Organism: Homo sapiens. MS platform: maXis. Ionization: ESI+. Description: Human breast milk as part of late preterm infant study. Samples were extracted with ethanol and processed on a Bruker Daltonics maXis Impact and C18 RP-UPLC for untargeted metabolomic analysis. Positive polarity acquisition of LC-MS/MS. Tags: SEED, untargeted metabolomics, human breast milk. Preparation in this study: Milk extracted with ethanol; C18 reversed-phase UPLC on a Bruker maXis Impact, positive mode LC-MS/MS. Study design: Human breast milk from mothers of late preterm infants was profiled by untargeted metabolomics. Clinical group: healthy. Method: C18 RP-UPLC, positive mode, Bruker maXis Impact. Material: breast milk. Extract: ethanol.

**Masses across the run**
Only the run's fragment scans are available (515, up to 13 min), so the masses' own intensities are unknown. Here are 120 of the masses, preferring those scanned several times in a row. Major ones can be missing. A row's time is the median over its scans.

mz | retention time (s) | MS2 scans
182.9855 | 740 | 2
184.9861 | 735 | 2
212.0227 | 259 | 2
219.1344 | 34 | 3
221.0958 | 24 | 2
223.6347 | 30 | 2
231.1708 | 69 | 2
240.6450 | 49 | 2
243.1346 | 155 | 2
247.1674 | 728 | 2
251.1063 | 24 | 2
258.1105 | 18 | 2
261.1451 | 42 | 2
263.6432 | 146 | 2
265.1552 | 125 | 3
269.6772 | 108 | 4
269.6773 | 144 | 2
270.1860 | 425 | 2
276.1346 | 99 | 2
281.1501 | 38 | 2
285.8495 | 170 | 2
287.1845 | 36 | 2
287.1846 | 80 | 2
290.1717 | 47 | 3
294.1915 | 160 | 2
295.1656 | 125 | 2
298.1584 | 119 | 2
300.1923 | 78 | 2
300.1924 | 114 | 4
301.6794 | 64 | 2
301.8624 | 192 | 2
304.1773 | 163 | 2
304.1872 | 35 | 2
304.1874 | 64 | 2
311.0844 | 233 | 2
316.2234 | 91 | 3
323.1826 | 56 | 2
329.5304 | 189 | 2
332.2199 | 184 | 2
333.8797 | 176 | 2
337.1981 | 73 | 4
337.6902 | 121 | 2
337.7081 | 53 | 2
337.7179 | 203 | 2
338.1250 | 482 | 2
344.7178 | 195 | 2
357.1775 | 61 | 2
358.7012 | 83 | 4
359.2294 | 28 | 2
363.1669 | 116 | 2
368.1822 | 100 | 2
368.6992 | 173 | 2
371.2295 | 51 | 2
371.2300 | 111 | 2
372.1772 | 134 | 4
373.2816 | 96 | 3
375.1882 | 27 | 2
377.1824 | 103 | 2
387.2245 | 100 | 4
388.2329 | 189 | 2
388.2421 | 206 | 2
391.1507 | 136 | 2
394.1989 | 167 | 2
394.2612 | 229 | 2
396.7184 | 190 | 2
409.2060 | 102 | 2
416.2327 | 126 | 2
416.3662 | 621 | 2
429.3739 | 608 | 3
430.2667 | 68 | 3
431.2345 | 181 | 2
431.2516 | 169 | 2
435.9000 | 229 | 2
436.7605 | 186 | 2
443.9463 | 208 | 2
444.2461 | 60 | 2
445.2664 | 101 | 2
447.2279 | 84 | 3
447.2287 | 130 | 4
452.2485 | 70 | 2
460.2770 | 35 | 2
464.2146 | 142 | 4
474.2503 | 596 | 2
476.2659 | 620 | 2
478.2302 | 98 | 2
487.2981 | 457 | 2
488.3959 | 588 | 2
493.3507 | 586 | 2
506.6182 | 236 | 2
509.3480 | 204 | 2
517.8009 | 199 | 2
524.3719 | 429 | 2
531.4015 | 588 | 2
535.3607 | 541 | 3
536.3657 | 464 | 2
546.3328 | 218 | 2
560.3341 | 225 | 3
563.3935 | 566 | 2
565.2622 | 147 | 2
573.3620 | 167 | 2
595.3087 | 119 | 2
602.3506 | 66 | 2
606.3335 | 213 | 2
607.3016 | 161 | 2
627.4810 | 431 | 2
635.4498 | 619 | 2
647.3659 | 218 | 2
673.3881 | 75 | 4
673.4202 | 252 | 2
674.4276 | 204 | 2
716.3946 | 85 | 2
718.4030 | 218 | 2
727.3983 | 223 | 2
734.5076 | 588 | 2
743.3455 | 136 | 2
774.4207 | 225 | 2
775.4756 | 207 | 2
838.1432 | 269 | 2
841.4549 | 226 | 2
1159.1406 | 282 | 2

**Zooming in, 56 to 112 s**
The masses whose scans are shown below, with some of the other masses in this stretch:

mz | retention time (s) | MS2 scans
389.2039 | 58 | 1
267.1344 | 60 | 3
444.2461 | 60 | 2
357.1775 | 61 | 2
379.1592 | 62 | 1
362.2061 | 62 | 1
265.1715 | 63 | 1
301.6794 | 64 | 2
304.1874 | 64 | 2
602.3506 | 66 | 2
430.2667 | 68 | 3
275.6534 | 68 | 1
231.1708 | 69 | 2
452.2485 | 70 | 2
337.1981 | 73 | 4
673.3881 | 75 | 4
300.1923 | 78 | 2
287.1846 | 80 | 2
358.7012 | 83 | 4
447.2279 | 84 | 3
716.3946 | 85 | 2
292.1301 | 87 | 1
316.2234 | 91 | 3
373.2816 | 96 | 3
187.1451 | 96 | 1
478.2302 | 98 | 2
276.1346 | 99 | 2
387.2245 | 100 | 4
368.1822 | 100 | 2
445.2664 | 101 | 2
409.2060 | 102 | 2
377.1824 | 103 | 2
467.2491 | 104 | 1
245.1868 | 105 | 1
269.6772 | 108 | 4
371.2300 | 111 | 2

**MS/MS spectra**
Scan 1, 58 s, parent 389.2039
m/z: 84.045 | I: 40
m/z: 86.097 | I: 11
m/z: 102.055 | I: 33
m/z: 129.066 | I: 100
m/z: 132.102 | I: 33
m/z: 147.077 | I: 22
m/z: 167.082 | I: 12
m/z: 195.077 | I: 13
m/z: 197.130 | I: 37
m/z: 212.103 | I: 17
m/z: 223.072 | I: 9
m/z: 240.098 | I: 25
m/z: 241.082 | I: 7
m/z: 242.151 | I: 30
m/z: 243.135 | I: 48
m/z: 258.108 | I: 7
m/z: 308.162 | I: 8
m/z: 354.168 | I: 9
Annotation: Tentatively Glu-Gln-Leu, CC(C)CC(NC(=O)C(CCC(N)=O)NC(=O)C(N)CCC(=O)O)C(=O)O or a related isomer (C16H28N4O7, [M+H]+). Class: Carboxylic acids and derivatives.
Peaks:
354.168 C16H24N3O6+ (H2O + NH3 lost)
308.162 C15H22N3O4+
258.108 C10H16N3O5+
243.135 C11H19N2O4+
242.151 C11H20N3O3+
241.082 C10H13N2O5+
240.098 C10H14N3O4+
212.103 C9H14N3O3+
197.130 C10H17N2O2+
195.077 C9H11N2O3+
167.082 C8H11N2O2+
147.077 C5H11N2O3+
132.102 C6H14NO2+
129.066 C5H9N2O2+
102.055 C4H8NO2+
86.097 C5H12N+
84.045 C4H6NO+
Possible structures for C16H28N4O7 [M+H]+ (probability):
Glu-Gln-Leu, CC(C)CC(NC(=O)C(CCC(N)=O)NC(=O)C(N)CCC(=O)O)C(=O)O 0.24
Glu-Gln-Ile, CCC(C)C(NC(=O)C(CCC(N)=O)NC(=O)C(N)CCC(=O)O)C(=O)O 0.06
Gln-Glu-Leu, CC(C)CC(NC(=O)C(CCC(=O)O)NC(=O)C(N)CCC(N)=O)C(=O)O 0.03
not listed 0.67

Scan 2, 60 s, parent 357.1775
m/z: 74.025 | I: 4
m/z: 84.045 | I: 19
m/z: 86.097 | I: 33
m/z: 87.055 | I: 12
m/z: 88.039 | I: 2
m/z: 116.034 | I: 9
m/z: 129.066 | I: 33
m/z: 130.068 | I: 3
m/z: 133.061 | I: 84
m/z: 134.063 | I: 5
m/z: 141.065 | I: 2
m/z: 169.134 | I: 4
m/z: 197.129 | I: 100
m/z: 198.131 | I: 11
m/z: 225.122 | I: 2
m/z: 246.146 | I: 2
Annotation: Likely formula C15H24N4O6 ([M+H]+, ion C15H25N4O6+).
Peaks:
197.129 C10H17N2O2+
169.134 C9H17N2O+
133.061 C4H9N2O3+
129.066 C5H9N2O2+
116.034 C4H6NO3+
87.055 C3H7N2O+
86.097 C5H12N+
84.045 C4H6NO+
74.025 C2H4NO2+
Possible structures for C15H24N4O6 [M+H]+ (probability):
CC(C)CC(NC(=O)C1CCC(=O)N1)C(=O)NC(CC(N)=O)C(=O)O (in silico) 0.06
CCC(C)C(NC(=O)C1CCC(=O)N1)C(=O)NC(CC(N)=O)C(=O)O (in silico) 0.05
not listed 0.89

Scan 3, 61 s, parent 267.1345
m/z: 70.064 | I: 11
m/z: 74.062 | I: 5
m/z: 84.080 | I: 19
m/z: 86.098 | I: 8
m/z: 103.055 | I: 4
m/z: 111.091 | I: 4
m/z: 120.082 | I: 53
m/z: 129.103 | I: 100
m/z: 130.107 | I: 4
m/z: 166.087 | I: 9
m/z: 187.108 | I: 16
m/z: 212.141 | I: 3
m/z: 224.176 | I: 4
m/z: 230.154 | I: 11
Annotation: Tentative composition C13H19N2O4+. Class: Carboxylic acids and derivatives.
Peaks:
187.108 C8H15N2O3+ (C5H4O lost)
166.087 C9H12NO2+
120.082 C8H10N+
84.080 C5H10N+
70.064 C4H8N+

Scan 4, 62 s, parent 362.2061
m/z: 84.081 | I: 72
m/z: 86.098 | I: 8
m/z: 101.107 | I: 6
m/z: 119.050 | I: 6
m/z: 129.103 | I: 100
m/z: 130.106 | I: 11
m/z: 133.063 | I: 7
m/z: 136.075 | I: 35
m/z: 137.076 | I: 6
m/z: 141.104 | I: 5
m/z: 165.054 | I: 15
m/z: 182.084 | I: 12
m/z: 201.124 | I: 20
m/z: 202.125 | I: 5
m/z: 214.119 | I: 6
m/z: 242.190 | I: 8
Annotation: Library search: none. No formula scored well. Small ions: 101.107 C5H13N2+, 84.081 C5H10N+.

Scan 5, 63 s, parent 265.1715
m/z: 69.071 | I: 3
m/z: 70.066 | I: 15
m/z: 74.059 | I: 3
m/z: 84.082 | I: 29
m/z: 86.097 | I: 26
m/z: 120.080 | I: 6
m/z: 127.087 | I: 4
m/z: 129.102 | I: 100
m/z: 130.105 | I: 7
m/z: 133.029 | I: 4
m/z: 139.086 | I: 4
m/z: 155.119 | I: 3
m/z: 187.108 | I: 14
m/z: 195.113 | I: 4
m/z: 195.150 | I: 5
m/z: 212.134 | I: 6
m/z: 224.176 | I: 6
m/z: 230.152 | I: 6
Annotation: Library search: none. No formula scored well. Small ions: 86.097 C5H12N+, 84.082 C5H10N+, 70.066 C4H8N+.

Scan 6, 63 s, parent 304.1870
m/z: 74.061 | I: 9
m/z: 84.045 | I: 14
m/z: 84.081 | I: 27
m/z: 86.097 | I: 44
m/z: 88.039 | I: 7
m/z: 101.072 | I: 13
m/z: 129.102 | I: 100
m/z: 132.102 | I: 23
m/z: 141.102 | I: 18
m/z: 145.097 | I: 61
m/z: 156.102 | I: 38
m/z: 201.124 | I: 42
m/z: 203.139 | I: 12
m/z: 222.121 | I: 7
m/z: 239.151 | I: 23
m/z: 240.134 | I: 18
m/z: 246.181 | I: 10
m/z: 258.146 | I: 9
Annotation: Tentative composition C13H26N3O5+.
Peaks:
258.146 C11H20N3O4+ (C2H6O lost)
246.181 C11H24N3O3+ (C2H2O2 lost)
240.134 C11H18N3O3+
203.139 C9H19N2O3+
201.124 C9H17N2O3+
156.102 C8H14NO2+
145.097 C6H13N2O2+
141.102 C7H13N2O+
132.102 C6H14NO2+
88.039 C3H6NO2+
86.097 C5H12N+
84.081 C5H10N+
84.045 C4H6NO+
74.061 C3H8NO+

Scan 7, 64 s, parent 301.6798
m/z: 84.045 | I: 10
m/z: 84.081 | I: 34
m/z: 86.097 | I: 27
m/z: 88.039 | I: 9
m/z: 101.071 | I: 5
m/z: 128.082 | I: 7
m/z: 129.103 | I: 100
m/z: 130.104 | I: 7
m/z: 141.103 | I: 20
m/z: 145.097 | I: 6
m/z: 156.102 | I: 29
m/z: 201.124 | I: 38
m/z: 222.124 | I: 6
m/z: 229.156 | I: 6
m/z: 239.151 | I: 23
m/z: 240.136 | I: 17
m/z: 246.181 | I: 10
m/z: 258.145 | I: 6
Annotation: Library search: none. No formula scored well. Small ions: 101.071 C4H9N2O+, 88.039 C3H6NO2+, 86.097 C5H12N+, 84.081 C5H10N+, 84.045 C4H6NO+.

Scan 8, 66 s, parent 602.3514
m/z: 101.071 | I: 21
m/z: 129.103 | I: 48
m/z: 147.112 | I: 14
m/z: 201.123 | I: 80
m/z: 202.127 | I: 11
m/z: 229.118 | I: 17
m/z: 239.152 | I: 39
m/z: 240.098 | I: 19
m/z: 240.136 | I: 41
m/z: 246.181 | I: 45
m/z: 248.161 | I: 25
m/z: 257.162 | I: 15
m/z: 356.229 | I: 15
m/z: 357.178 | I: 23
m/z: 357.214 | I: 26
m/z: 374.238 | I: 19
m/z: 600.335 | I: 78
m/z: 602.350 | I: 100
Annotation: Likely formula C26H47N7O9 ([M+H]+, ion C26H48N7O9+).
Peaks:
602.350 precursor
374.238 C11H32N7O7+
357.178 C15H25N4O6+
257.162 C11H21N4O3+
248.161 C10H22N3O4+
246.181 C11H24N3O3+
240.098 C10H14N3O4+
201.123 C9H17N2O3+
147.112 C6H15N2O2+
101.071 C4H9N2O+
Possible structures for C26H47N7O9 [M+H]+ (probability):
CCC(C)C(NC(=O)C(N)CC(=O)O)C(=O)NC(CCC(N)=O)C(=O)NC(CCCCN)C(=O)NC(C(=O)O)C(C)C (in silico) 0.10
CC(C)CC(NC(=O)C(N)CC(=O)O)C(=O)NC(CCC(N)=O)C(=O)NC(CCCCN)C(=O)NC(C(=O)O)C(C)C (in silico) 0.03
not listed 0.87

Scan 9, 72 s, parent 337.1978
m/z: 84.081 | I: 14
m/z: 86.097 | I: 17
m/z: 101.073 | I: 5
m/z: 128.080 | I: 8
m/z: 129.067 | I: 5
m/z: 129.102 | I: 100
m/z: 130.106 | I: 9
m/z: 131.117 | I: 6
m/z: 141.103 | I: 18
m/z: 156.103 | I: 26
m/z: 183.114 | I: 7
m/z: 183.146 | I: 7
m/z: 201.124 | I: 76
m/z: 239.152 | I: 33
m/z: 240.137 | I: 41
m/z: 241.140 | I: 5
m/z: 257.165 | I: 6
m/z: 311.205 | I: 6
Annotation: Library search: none. Ranked ion formulas (unconfirmed): C14H29N2O7+, score 0.23. Small ions: 156.103 C8H14NO2+, 141.103 C7H13N2O+, 86.097 C5H12N+, 84.081 C5H10N+.

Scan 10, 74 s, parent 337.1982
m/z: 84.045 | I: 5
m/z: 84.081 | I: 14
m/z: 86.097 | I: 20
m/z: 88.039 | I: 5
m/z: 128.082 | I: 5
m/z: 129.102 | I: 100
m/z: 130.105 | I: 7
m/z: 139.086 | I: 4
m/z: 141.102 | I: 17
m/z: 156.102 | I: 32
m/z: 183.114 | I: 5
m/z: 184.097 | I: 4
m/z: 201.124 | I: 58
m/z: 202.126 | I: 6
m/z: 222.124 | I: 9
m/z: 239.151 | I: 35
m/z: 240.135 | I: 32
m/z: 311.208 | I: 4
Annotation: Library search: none. Ranked ion formulas (unconfirmed): C14H29N2O7+, score 0.10. Small ions: 156.102 C8H14NO2+, 86.097 C5H12N+, 84.081 C5H10N+, 84.045 C4H6NO+.

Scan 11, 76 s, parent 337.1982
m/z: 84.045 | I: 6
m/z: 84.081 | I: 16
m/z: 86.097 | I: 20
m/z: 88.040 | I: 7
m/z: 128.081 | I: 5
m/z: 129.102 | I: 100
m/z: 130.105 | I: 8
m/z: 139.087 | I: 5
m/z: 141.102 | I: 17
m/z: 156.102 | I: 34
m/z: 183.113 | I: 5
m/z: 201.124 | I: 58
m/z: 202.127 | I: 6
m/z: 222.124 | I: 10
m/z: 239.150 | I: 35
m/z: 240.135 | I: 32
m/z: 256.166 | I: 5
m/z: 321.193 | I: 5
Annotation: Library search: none. No formula scored well. Small ions: 128.081 C5H10N3O+, 88.040 C3H6NO2+, 86.097 C5H12N+, 84.081 C5H10N+, 84.045 C4H6NO+.

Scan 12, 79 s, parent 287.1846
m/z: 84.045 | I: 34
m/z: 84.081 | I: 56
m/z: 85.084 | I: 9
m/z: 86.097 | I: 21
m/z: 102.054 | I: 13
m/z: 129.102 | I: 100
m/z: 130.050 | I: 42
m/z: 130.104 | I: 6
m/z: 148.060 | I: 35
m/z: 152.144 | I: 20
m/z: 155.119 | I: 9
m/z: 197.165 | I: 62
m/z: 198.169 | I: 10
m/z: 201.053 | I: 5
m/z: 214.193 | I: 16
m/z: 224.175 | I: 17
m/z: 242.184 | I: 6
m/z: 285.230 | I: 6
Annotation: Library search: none. No formula scored well. Small ions: 155.119 C8H15N2O+, 152.144 C10H18N+, 86.097 C5H12N+, 84.081 C5H10N+, 84.045 C4H6NO+.

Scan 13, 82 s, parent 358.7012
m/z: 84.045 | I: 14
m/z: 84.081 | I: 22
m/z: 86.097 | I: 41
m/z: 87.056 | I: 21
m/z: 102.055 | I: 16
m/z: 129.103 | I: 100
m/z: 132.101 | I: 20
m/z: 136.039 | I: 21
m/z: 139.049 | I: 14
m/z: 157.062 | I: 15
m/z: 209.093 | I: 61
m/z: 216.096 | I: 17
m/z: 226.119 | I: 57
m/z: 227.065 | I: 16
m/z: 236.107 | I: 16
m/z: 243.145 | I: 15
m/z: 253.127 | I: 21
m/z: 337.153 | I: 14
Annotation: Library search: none. No formula scored well. Small ions: 102.055 C4H8NO2+, 87.056 C3H7N2O+, 86.097 C5H12N+, 84.081 C5H10N+, 84.045 C4H6NO+.

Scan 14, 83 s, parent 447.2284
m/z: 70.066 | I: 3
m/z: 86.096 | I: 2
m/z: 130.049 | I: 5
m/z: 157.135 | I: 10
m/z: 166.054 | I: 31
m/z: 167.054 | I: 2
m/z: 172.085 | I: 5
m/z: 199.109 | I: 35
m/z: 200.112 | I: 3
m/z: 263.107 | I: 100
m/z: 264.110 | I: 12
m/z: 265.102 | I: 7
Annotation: Probably not a sample metabolite as such: magnesium adduct ion, MgC15H36N4O8Na+.

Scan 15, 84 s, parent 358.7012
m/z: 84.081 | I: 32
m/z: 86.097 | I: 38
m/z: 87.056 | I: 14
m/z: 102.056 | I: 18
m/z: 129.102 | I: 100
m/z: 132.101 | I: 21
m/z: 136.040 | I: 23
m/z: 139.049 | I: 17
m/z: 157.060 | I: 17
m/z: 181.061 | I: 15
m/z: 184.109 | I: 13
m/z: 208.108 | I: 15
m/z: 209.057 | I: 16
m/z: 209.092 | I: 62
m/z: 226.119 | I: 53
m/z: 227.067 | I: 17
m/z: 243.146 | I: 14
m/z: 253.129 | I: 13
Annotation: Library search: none. No formula scored well. Small ions: 157.060 C6H9N2O3+, 102.056 C4H8NO2+, 87.056 C3H7N2O+, 86.097 C5H12N+, 84.081 C5H10N+.

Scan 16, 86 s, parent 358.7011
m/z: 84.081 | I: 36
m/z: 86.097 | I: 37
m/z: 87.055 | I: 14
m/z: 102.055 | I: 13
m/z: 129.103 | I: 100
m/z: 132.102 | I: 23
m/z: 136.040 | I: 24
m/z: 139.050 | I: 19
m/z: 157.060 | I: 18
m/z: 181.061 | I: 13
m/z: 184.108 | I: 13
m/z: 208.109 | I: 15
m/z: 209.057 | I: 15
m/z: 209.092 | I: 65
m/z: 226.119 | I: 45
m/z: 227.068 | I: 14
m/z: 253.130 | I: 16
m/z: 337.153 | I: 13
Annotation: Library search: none. No formula scored well. Small ions: 157.060 C6H9N2O3+, 139.050 C6H7N2O2+, 102.055 C4H8NO2+, 87.055 C3H7N2O+, 86.097 C5H12N+, 84.081 C5H10N+.

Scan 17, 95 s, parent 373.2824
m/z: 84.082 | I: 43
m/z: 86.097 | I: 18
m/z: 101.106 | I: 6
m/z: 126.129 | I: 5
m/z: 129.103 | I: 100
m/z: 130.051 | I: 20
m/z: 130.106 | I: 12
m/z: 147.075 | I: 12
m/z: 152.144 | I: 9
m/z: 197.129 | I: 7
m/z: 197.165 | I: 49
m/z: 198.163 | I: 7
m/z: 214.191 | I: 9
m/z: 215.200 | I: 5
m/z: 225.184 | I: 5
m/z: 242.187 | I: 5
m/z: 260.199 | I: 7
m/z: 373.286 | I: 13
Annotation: Tentatively Leu-Lys-Leu, CC(C)CC(N)C(=O)NC(CCCCN)C(=O)NC(CC(C)C)C(=O)O or a related isomer (C18H36N4O4, [M+H]+). Class: Polypeptides.
Peaks:
242.187 C12H24N3O2+
214.191 C11H24N3O+
197.165 C11H21N2O+
197.129 C10H17N2O2+
152.144 C10H18N+
130.051 C5H8NO3+
126.129 C8H16N+
86.097 C5H12N+

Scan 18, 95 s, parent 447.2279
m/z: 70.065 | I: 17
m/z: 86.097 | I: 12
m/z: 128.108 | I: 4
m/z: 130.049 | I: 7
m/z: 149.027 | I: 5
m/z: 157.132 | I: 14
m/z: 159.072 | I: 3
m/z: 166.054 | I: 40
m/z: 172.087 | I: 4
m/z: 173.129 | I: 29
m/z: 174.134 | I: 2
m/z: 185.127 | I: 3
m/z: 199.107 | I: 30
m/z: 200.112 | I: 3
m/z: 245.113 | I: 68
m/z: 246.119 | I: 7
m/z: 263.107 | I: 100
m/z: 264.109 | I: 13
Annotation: Probably not a sample metabolite as such: magnesium adduct ion, MgC15H36N4O8Na+.

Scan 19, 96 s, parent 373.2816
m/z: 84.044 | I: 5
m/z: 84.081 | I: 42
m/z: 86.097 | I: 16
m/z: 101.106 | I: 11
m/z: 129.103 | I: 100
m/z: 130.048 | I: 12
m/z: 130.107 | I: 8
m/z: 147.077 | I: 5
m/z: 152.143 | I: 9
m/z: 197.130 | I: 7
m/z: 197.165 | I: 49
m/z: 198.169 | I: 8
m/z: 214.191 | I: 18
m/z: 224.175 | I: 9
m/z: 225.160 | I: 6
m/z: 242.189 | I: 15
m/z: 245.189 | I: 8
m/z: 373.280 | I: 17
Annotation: Tentatively Leu-Lys-Leu, CC(C)CC(N)C(=O)NC(CCCCN)C(=O)NC(CC(C)C)C(=O)O or a related isomer (C18H36N4O4, [M+H]+). Class: Polypeptides.
Peaks:
373.280 precursor
225.160 C12H21N2O2+
224.175 C12H22N3O+
214.191 C11H24N3O+
197.165 C11H21N2O+
147.077 C5H11N2O3+
86.097 C5H12N+
84.081 C5H10N+
84.044 C4H6NO+

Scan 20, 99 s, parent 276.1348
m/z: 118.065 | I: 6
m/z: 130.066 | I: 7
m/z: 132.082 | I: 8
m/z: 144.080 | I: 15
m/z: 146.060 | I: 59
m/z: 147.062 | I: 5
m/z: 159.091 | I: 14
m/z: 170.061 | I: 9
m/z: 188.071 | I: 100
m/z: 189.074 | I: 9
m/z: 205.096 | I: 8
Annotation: [M+H]+ of C14H17N3O3; probably Alanyl-tryptophan, CC(N)C(=O)NC(Cc1c[nH]c2ccccc12)C(=O)O or a near isomer. Class: Carboxylic acids and derivatives.
Peaks:
188.071 C11H10NO2+ (C3H8N2O lost)
170.061 C11H8NO+
159.091 C10H11N2+
146.060 C9H8NO+
144.080 C10H10N+
132.082 C9H10N+
130.066 C9H8N+
118.065 C8H8N+

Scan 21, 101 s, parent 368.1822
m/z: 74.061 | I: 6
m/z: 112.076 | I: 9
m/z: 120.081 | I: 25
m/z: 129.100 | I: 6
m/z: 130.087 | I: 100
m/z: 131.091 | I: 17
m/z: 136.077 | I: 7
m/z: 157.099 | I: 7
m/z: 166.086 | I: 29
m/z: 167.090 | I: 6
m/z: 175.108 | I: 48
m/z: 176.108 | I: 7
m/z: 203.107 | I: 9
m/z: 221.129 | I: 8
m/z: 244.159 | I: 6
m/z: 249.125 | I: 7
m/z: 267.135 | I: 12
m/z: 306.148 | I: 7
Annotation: Tentatively Thr-Thr-Phe, CC(O)C(N)C(=O)NC(C(=O)NC(Cc1ccccc1)C(=O)O)C(C)O or a related isomer (C17H25N3O6, [M+H]+). Class: Polypeptides.
Peaks:
267.135 C13H19N2O4+
249.125 C13H17N2O3+
221.129 C12H17N2O2+
203.107 C13H15O2+
176.108 C11H14NO+
175.108 C7H15N2O3+
166.086 C9H12NO2+
130.087 C6H12NO2+
120.081 C8H10N+
112.076 C6H10NO+
74.061 C3H8NO+

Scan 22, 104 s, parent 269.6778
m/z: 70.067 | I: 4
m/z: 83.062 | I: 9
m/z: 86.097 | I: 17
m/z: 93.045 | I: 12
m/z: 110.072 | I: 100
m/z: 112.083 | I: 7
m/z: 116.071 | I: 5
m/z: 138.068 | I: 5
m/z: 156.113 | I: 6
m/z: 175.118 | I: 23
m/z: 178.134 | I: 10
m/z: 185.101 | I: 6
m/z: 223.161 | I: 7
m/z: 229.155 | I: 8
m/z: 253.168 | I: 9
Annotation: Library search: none. No formula scored well.

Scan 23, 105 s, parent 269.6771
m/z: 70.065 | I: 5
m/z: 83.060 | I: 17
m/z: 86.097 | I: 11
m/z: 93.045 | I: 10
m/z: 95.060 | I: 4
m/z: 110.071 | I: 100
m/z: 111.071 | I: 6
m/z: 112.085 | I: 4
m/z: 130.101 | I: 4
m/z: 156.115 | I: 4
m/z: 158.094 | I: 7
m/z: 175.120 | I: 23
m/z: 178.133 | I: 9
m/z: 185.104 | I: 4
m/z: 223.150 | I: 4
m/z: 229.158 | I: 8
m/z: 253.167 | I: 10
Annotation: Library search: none. No formula scored well.

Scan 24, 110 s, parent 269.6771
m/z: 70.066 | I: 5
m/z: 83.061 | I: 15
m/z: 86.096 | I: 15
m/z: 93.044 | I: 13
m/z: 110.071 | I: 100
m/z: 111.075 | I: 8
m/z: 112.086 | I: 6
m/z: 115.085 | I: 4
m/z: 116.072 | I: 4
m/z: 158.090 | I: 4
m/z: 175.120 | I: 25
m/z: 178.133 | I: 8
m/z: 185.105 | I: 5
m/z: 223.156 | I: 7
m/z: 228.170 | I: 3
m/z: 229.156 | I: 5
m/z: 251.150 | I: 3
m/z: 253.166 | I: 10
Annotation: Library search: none. No formula scored well.

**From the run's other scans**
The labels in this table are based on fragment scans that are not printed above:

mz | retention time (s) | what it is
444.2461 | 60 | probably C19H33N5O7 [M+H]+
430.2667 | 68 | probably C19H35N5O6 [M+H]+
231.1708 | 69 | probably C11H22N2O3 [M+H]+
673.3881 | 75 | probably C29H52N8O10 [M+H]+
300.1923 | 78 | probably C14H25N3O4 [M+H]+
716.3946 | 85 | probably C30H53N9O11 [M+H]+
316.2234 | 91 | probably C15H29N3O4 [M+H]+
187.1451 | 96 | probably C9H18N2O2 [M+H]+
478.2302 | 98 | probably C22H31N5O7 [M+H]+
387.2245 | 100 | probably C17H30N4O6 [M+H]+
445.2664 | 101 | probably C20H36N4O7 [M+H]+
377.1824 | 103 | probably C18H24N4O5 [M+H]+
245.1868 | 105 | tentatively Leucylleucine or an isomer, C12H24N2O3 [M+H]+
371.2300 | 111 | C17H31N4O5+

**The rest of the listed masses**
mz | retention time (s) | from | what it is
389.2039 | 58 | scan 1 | tentatively Glu-Gln-Leu or an isomer, C16H28N4O7 [M+H]+
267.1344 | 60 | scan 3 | tentatively C13H19N2O4+
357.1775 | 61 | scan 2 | probably C15H24N4O6 [M+H]+
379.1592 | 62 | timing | probably [M+Na]+ of the molecule that gives 357.1775 (C15H24N4O6)
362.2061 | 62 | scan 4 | unknown
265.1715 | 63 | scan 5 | unknown
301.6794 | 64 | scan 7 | unknown
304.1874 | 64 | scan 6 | tentatively C13H26N3O5+
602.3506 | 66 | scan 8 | probably C26H47N7O9 [M+H]+
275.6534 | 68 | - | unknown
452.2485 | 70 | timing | probably [M+Na]+ of the molecule that gives 430.2667 (C19H35N5O6)
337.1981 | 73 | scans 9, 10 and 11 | unknown
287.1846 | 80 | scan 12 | unknown
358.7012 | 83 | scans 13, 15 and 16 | unknown
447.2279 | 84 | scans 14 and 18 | probably a magnesium adduct ion
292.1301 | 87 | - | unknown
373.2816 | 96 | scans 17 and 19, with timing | tentatively Leu-Lys-Leu or an isomer, C18H36N4O4 [M+H]+, though it may just be [2M+H]+ of the molecule that gives 187.1451 (C9H18N2O2)
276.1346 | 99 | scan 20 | likely Alanyl-tryptophan or an isomer, C14H17N3O3 [M+H]+
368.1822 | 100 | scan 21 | tentatively Thr-Thr-Phe or an isomer, C17H25N3O6 [M+H]+
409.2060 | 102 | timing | probably [M+Na]+ of the molecule that gives 387.2245 (C17H30N4O6)
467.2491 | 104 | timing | probably [M+Na]+ of the molecule that gives 445.2664 (C20H36N4O7)
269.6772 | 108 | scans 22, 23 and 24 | unknown

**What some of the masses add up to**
- At 61 s, 2 masses probably come from one molecule, C15H24N4O6: 357.1775 [M+H]+ and 379.1592 [M+Na]+.
- At 68 s, 2 masses probably come from one molecule, C19H35N5O6: 430.2667 [M+H]+ and 452.2485 [M+Na]+.
- At 100 s, 2 masses probably come from one molecule, C17H30N4O6: 387.2245 [M+H]+ and 409.2060 [M+Na]+.
- At 101 s, 2 masses probably come from one molecule, C20H36N4O7: 445.2664 [M+H]+ and 467.2491 [M+Na]+.